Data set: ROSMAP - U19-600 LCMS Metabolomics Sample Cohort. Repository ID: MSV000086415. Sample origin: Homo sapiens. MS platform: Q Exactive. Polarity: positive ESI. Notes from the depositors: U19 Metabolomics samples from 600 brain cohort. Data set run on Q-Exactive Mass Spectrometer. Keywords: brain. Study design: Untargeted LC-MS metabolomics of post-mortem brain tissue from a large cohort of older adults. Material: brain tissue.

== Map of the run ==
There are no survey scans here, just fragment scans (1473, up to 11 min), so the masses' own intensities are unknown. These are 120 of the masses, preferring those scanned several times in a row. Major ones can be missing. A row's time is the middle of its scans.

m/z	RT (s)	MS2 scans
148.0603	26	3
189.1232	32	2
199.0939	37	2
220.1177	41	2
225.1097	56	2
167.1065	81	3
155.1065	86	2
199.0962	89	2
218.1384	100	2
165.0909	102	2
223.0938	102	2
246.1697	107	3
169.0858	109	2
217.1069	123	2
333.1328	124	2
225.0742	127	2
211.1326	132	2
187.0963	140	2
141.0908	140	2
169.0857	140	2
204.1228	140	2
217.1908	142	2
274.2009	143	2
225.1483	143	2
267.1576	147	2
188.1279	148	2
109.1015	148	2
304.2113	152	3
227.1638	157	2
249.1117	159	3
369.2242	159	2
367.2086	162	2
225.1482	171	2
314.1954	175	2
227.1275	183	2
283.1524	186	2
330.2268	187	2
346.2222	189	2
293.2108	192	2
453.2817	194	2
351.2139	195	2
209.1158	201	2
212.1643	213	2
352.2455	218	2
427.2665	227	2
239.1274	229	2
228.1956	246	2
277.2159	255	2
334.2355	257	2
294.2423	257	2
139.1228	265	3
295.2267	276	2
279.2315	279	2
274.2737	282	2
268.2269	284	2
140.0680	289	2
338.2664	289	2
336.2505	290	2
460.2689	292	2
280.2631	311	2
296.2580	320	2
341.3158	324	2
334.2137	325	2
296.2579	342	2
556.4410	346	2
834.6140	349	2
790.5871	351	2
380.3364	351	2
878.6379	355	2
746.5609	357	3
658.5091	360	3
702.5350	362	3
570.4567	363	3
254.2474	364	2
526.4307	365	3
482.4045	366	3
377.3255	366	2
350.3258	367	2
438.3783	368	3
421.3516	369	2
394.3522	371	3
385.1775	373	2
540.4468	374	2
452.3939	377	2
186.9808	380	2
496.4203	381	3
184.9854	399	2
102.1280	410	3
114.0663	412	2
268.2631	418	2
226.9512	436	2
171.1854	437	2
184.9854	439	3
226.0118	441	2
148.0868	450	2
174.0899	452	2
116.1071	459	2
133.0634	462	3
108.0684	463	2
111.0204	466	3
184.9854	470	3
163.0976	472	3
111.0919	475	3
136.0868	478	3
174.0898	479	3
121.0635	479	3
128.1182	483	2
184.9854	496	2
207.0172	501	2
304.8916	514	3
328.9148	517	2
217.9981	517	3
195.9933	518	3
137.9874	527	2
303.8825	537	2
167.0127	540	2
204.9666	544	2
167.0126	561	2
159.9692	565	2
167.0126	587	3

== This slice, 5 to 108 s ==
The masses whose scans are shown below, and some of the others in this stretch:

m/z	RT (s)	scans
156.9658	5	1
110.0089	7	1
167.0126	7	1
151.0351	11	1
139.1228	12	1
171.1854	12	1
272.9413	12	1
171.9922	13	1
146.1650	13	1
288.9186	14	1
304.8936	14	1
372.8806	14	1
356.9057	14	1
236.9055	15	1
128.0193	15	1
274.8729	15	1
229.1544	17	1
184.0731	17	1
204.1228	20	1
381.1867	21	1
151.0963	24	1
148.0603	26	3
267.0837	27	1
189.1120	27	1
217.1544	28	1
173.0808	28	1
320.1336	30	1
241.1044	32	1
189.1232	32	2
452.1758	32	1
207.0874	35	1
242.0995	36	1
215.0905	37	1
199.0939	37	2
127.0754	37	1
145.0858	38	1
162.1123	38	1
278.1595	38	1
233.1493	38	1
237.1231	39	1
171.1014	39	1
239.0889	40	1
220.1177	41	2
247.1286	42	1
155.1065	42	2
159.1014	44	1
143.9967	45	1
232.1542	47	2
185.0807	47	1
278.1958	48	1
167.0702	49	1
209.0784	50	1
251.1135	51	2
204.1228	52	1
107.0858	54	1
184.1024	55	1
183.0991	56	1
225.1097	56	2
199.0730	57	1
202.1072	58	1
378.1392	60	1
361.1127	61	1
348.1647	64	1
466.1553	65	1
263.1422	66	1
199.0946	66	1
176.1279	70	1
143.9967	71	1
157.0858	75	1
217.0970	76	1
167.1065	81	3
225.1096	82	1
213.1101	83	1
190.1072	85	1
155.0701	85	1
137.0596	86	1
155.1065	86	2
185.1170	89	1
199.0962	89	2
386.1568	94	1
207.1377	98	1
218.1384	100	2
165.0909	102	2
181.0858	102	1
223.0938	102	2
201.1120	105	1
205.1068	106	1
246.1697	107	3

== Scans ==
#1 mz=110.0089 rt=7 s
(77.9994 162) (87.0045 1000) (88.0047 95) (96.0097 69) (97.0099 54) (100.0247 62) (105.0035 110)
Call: Likely magnesium adduct ion: MgC3H4NO2+. (p = 0.94)

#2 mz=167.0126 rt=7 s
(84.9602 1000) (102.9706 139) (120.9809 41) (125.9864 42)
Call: Likely inorganic or metal-containing ion. (p = 0.80)

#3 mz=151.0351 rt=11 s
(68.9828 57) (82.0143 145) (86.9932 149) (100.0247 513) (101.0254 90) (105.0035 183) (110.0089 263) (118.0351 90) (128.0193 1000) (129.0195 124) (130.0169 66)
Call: Likely magnesium adduct ion: MgC5H7N2O2+. (p = 0.79)

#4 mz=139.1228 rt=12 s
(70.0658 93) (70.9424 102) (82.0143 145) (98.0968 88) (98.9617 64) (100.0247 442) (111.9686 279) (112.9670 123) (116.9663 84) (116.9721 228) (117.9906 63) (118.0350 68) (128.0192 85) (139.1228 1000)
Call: Tentative composition C8H15N2+. This ion alone may not settle the call. Much of the strong signal is not assigned to this ion.

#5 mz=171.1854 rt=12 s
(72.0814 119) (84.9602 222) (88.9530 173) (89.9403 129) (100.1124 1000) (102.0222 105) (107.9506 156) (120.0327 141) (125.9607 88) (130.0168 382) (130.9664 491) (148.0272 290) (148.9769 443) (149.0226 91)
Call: C10H23N2+; most likely C10H22N2 as [M+H]+. No structure assigned. Much of the strong signal is not assigned to this ion.

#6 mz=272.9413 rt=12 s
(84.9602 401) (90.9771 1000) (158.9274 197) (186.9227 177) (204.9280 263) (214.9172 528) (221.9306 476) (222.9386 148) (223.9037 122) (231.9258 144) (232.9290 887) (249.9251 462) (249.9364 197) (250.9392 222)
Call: Likely inorganic or metal-containing ion. (p = 0.80)

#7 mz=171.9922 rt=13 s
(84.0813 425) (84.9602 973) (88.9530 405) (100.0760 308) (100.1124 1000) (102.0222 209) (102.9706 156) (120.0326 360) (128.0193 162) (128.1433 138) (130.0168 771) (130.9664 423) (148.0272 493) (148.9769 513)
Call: Likely inorganic or metal-containing ion. A better scan would help confirm this. (p = 0.78)

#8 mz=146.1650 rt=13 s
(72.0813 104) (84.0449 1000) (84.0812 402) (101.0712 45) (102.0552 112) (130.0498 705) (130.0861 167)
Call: Composition C7H20N3+; not identified further. Much of the strong signal is not assigned to this ion.

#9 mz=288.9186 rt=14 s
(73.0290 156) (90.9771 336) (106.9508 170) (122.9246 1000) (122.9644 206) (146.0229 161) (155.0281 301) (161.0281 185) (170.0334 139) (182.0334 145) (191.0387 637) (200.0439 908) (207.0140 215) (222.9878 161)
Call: Likely inorganic or metal-containing ion. A better scan would help confirm this. (p = 0.78)

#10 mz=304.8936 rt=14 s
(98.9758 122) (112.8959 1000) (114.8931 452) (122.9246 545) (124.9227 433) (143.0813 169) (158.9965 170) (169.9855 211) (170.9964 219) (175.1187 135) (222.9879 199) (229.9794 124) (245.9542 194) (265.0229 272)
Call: Likely inorganic or metal-containing ion. A better scan would help confirm this. (p = 0.63)

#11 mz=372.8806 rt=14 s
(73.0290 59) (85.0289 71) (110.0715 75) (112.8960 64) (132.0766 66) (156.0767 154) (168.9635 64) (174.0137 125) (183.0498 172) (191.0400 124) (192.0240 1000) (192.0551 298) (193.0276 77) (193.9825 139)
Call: Fragments with one fitting formula: 156.0767 C6H10N3O2+, 110.0715 C5H8N3+, 85.0289 C4H5O2+.

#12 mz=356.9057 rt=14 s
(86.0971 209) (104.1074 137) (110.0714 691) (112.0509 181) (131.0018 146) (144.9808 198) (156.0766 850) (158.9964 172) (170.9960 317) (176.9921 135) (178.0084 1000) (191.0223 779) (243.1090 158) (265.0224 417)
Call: Likely inorganic or metal-containing ion. A better scan would help confirm this. (p = 0.78)

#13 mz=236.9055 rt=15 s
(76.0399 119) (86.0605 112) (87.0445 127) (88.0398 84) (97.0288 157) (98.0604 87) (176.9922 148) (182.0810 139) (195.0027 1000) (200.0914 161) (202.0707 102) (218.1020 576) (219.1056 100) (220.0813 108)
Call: Unassigned.

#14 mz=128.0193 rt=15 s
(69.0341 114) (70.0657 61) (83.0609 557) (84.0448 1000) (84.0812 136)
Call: No confident match or formula.

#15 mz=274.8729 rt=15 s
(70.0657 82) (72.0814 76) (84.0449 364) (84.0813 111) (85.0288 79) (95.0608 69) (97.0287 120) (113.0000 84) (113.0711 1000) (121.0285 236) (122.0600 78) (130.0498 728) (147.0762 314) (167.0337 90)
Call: Unknown.

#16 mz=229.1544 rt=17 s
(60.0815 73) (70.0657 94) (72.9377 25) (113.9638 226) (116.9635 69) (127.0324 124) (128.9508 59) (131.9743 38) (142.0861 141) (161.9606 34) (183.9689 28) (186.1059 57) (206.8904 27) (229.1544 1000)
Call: Tentative composition C11H21N2O3+. A better scan would help confirm this.

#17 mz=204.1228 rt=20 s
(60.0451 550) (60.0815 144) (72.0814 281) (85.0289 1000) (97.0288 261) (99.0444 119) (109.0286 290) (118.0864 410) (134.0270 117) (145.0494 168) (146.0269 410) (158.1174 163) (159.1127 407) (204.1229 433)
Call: Mass differences fit CH2O2 to 158.1174, C3H9N to 145.0494, C5H8O4 to 72.0814. Fragments with one fitting formula: 159.1127 C7H15N2O2+, 158.1174 C8H16NO2+, 145.0494 C6H9O4+, 118.0864 C5H12NO2+, 99.0444 C5H7O2+, 85.0289 C4H5O2+. Often a marker: 85.0289 (the acylcarnitine marker); isomers are possible.

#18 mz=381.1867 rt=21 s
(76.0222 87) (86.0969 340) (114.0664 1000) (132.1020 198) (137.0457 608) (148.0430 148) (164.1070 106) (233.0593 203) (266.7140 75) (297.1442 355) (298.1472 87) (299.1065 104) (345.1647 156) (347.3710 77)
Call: Fragments with one fitting formula: 164.1070 C10H14NO+, 137.0457 C5H5N4O+, 132.1020 C6H14NO2+, 114.0664 C4H8N3O+, 86.0969 C5H12N+. Often a marker: 86.0969 (leucine or isoleucine immonium); isomers are possible.

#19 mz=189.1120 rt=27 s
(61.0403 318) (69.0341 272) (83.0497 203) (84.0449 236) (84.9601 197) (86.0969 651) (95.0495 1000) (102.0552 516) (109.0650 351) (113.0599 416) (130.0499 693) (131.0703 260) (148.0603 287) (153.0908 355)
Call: Mass differences fit 2 H2O to 153.0908. Fragments with one fitting formula: 131.0703 C6H11O3+, 130.0499 C5H8NO3+, 113.0599 C6H9O2+, 86.0969 C5H12N+, 83.0497 C5H7O+. Often a marker: 86.0969 (leucine or isoleucine immonium); isomers are possible.

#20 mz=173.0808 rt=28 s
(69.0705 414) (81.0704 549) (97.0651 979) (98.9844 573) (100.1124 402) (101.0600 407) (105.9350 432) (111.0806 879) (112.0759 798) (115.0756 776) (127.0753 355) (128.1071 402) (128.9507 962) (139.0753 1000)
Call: C8H13O4+; most likely C8H12O4 as [M+H]+. No structure assigned.

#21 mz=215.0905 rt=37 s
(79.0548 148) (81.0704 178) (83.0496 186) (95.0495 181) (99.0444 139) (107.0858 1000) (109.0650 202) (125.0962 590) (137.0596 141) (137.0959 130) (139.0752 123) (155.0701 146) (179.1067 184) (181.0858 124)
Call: Tentative composition C10H15O5+. This spectrum alone may not be enough to confirm it. (p = 0.58).
Assigned peaks: m/z 155.0701 C8H11O3+ | m/z 139.0752 C8H11O2+ | m/z 137.0959 C9H13O+ | m/z 137.0596 C8H9O2+ | m/z 125.0962 C8H13O+ | m/z 109.0650 C7H9O+ | m/z 107.0858 C8H11+ | m/z 99.0444 C5H7O2+ | m/z 95.0495 C6H7O+ | m/z 83.0496 C5H7O+ | m/z 81.0704 C6H9+ | m/z 79.0548 C6H7+

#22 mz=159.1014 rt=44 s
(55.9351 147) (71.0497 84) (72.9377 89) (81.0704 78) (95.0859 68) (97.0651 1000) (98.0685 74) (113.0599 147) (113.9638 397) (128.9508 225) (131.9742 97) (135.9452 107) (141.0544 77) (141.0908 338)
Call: C8H15O3+; most likely C8H14O3 as [M+H]+. No structure assigned. (p = 0.93).
Assigned peaks: m/z 141.0908 C8H13O2+ | m/z 113.0599 C6H9O2+ | m/z 97.0651 C6H9O+ | m/z 95.0859 C7H11+ | m/z 81.0704 C6H9+ | m/z 71.0497 C4H7O+

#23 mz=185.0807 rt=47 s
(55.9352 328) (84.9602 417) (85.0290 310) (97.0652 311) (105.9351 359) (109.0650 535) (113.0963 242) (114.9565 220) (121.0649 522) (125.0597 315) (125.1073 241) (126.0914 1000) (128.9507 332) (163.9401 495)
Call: Composition C9H13O4+; not identified further. Much of the strong signal is not assigned to this ion.

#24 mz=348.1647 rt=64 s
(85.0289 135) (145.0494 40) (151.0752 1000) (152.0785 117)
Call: [M+NH4]+ of C15H22O8. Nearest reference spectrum Homovanillyl alcohol 4-O-glucoside, COc1cc(CCO)ccc1OC1OC(CO)C(O)C(O)C1O; the fit is partial, so an isomer is as likely.
Assigned peaks: m/z 151.0752 C9H11O2+ | m/z 145.0494 C6H9O4+ | m/z 85.0289 C4H5O2+

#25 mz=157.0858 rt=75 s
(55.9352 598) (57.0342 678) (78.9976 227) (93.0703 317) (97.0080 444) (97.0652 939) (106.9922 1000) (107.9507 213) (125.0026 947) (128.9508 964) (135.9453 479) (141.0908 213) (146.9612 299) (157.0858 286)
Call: C8H13O3+; most likely C8H12O3 as [M+H]+. No structure assigned. Much of the strong signal is not assigned to this ion.

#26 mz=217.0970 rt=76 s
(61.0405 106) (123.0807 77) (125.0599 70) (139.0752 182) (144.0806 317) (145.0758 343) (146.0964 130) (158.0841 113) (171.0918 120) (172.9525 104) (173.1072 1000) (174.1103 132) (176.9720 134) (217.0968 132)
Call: Composition C12H13N2O2+; not identified further. (p = 0.98).
Assigned peaks: m/z 217.0968 C12H13N2O2+ (precursor) | m/z 173.1072 C11H13N2+ | m/z 171.0918 C11H11N2+ | m/z 158.0841 C10H10N2+• | m/z 146.0964 C10H12N+ | m/z 145.0758 C9H9N2+ | m/z 144.0806 C10H10N+ | m/z 139.0752 C8H11O2+ | m/z 125.0599 C7H9O2+ | m/z 123.0807 C8H11O+

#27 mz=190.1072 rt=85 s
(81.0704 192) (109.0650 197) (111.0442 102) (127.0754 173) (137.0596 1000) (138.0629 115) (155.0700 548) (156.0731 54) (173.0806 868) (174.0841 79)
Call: Composition C8H16NO4+; not identified further. (p = 1.00).
Assigned peaks: m/z 173.0806 C8H13O4+ | m/z 155.0700 C8H11O3+ | m/z 137.0596 C8H9O2+ | m/z 127.0754 C7H11O2+ | m/z 111.0442 C6H7O2+ | m/z 109.0650 C7H9O+ | m/z 81.0704 C6H9+

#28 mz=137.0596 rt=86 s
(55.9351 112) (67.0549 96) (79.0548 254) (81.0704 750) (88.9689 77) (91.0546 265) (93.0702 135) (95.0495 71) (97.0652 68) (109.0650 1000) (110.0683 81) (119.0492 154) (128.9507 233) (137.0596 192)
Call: Composition C8H9O2+; not identified further. (p = 1.00).
Assigned peaks: m/z 137.0596 C8H9O2+ (precursor) | m/z 119.0492 C8H7O+ | m/z 109.0650 C7H9O+ | m/z 95.0495 C6H7O+ | m/z 93.0702 C7H9+ | m/z 91.0546 C7H7+ | m/z 81.0704 C6H9+ | m/z 79.0548 C6H7+ | m/z 67.0549 C5H7+

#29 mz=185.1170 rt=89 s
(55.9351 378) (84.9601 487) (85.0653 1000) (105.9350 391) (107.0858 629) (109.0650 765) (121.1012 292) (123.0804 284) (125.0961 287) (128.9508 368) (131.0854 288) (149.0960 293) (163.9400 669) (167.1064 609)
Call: C10H17O3+; most likely C10H16O3 as [M+H]+. No structure assigned. (p = 0.90).
Assigned peaks: m/z 167.1064 C10H15O2+ | m/z 149.0960 C10H13O+ | m/z 131.0854 C10H11+ | m/z 125.0961 C8H13O+ | m/z 123.0804 C8H11O+ | m/z 121.1012 C9H13+ | m/z 109.0650 C7H9O+ | m/z 107.0858 C8H11+ | m/z 85.0653 C5H9O+

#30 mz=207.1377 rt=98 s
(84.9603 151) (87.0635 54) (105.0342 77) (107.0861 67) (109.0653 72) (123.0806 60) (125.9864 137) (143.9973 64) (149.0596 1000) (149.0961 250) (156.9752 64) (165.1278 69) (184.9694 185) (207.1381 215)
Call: Composition C13H19O2+; not identified further. (p = 0.99).
Assigned peaks: m/z 207.1381 C13H19O2+ (precursor) | m/z 165.1278 C11H17O+ | m/z 149.0961 C10H13O+ | m/z 149.0596 C9H9O2+ | m/z 123.0806 C8H11O+ | m/z 109.0653 C7H9O+ | m/z 107.0861 C8H11+ | m/z 105.0342 C7H5O+

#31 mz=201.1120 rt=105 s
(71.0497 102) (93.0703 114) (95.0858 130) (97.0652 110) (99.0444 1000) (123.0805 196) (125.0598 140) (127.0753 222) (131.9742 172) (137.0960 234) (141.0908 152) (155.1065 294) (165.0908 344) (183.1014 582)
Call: Composition C10H17O4+; not identified further. (p = 1.00).
Assigned peaks: m/z 183.1014 C10H15O3+ | m/z 165.0908 C10H13O2+ | m/z 155.1065 C9H15O2+ | m/z 141.0908 C8H13O2+ | m/z 137.0960 C9H13O+ | m/z 127.0753 C7H11O2+ | m/z 125.0598 C7H9O2+ | m/z 123.0805 C8H11O+ | m/z 99.0444 C5H7O2+ | m/z 97.0652 C6H9O+ | m/z 95.0858 C7H11+ | m/z 93.0703 C7H9+ | m/z 71.0497 C4H7O+

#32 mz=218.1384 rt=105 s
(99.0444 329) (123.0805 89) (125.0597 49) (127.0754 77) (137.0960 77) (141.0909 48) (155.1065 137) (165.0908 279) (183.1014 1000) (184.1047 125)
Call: C10H20NO4+; most likely C10H16O4 as [M+NH4]+. No structure assigned. (p = 0.99).
Structure candidates for C10H16O4 [M+NH4]+, most likely first: 6,9-dioxo-decanoic acid, CC(=O)CCC(=O)CCCCC(=O)O, p=18% | something else, p=82%
Assigned peaks: m/z 183.1014 C10H15O3+ | m/z 165.0908 C10H13O2+ | m/z 155.1065 C9H15O2+ | m/z 141.0909 C8H13O2+ | m/z 137.0960 C9H13O+ | m/z 127.0754 C7H11O2+ | m/z 125.0597 C7H9O2+ | m/z 123.0805 C8H11O+ | m/z 99.0444 C5H7O2+

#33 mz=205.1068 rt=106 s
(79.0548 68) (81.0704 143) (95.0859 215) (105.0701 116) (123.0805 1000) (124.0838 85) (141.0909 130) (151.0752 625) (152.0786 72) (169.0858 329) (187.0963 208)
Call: C9H17O5+; most likely C9H16O5 as [M+H]+. No structure assigned. (p = 0.97).
Assigned peaks: m/z 187.0963 C9H15O4+ | m/z 169.0858 C9H13O3+ | m/z 151.0752 C9H11O2+ | m/z 141.0909 C8H13O2+ | m/z 123.0805 C8H11O+ | m/z 105.0701 C8H9+ | m/z 95.0859 C7H11+ | m/z 81.0704 C6H9+ | m/z 79.0548 C6H7+

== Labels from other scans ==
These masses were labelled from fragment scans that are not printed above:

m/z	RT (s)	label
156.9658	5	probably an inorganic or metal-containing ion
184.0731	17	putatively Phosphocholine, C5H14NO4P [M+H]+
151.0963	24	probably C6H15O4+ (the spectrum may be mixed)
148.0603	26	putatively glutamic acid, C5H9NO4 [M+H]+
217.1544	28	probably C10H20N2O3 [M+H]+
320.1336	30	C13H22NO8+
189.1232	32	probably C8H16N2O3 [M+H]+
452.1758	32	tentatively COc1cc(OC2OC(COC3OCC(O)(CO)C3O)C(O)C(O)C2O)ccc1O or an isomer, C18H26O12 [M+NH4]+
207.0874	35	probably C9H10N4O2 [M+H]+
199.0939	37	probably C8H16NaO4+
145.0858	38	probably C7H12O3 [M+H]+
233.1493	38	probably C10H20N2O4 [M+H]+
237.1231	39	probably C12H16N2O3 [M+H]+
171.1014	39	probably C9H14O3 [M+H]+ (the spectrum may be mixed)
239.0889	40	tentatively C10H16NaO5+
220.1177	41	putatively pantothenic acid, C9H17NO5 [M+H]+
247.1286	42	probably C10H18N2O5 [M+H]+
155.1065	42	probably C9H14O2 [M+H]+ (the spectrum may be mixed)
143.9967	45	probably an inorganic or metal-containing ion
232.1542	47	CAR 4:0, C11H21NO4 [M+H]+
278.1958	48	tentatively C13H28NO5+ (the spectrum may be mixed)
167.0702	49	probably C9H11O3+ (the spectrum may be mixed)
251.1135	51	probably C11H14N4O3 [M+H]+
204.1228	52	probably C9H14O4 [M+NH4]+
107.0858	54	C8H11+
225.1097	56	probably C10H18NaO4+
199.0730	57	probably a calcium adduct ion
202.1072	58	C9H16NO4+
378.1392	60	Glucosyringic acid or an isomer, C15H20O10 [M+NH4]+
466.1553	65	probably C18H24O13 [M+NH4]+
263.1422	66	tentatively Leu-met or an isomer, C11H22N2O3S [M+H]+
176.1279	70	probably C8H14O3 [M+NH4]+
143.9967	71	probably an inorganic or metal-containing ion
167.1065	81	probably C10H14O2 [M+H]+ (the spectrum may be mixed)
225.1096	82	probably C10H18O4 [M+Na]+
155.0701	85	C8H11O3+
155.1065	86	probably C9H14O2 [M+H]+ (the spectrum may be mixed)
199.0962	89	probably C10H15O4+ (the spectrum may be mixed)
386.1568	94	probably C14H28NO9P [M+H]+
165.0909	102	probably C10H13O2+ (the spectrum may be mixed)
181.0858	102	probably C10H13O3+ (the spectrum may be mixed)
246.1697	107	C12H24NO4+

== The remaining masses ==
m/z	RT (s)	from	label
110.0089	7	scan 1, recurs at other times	probably a magnesium adduct ion (perhaps background, or a peak's tail)
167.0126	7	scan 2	probably an inorganic or metal-containing ion
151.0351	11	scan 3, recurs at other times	probably a magnesium adduct ion (perhaps background, or a peak's tail)
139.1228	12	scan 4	tentatively C8H15N2+ (the spectrum may be mixed)
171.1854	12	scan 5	probably C10H22N2 [M+H]+ (the spectrum may be mixed)
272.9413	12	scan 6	probably an inorganic or metal-containing ion
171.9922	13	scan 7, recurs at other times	probably an inorganic or metal-containing ion (perhaps background, or a peak's tail)
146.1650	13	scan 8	probably C7H20N3+ (the spectrum may be mixed)
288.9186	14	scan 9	probably an inorganic or metal-containing ion
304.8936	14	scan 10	probably an inorganic or metal-containing ion
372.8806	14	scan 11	unknown
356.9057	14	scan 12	probably an inorganic or metal-containing ion
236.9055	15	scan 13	unknown
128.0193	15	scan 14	unknown
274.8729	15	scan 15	unknown
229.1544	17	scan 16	tentatively C11H21N2O3+
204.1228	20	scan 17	unknown
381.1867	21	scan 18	unknown
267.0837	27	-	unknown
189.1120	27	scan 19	unknown
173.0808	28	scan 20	probably C8H12O4 [M+H]+
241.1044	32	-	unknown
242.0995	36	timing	probably [M+Na]+ of the molecule that gives 220.1177 (putatively pantothenic acid)
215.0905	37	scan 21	tentatively C10H15O5+
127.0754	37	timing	probably [M+H-H2O]+ of the molecule that gives 145.0858 (C7H12O3)
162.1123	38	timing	probably [M+NH4]+ of the molecule that gives 145.0858 (C7H12O3)
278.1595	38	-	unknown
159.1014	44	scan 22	probably C8H14O3 [M+H]+
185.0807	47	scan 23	probably C9H13O4+ (the spectrum may be mixed)
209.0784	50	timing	probably [M+Na]+ of the molecule that gives 204.1228 (C9H14O4)
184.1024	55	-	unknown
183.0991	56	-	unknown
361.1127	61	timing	probably [M+H]+ of the molecule that gives 378.1392 (Glucosyringic acid or an isomer)
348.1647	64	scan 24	tentatively Homovanillyl alcohol 4-O-glucoside or an isomer, C15H22O8 [M+NH4]+
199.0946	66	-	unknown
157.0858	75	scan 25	probably C8H12O3 [M+H]+ (the spectrum may be mixed)
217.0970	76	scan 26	C12H13N2O2+
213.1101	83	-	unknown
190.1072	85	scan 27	C8H16NO4+
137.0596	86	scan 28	C8H9O2+
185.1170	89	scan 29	probably C10H16O3 [M+H]+
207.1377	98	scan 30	C13H19O2+
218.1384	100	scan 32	probably C10H16O4 [M+NH4]+
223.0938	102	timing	probably [M+Na]+ of the molecule that gives 218.1384 (C10H16O4)
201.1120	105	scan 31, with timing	probably [M+H]+ of the molecule that gives 218.1384 (C10H16O4)
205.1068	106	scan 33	probably C9H16O5 [M+H]+

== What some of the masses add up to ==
- At 38 s, 3 masses probably come from one molecule, C7H12O3: 145.0858 [M+H]+, 162.1123 [M+NH4]+ and 127.0754 [M+H-H2O]+.
- At 41 s, 2 masses probably come from one molecule, putatively pantothenic acid (C9H17NO5): 220.1177 [M+H]+ and 242.0995 [M+Na]+.
- At 52 s, 2 masses probably come from one molecule, C9H14O4: 204.1228 [M+NH4]+ and 209.0784 [M+Na]+.
- At 60 s, 2 masses probably come from one molecule, Glucosyringic acid or an isomer (C15H20O10): 378.1392 [M+NH4]+ and 361.1127 [M+H]+.
- At 100 s, 3 masses probably come from one molecule, C10H16O4: 218.1384 [M+NH4]+, 201.1120 [M+H]+ and 223.0938 [M+Na]+.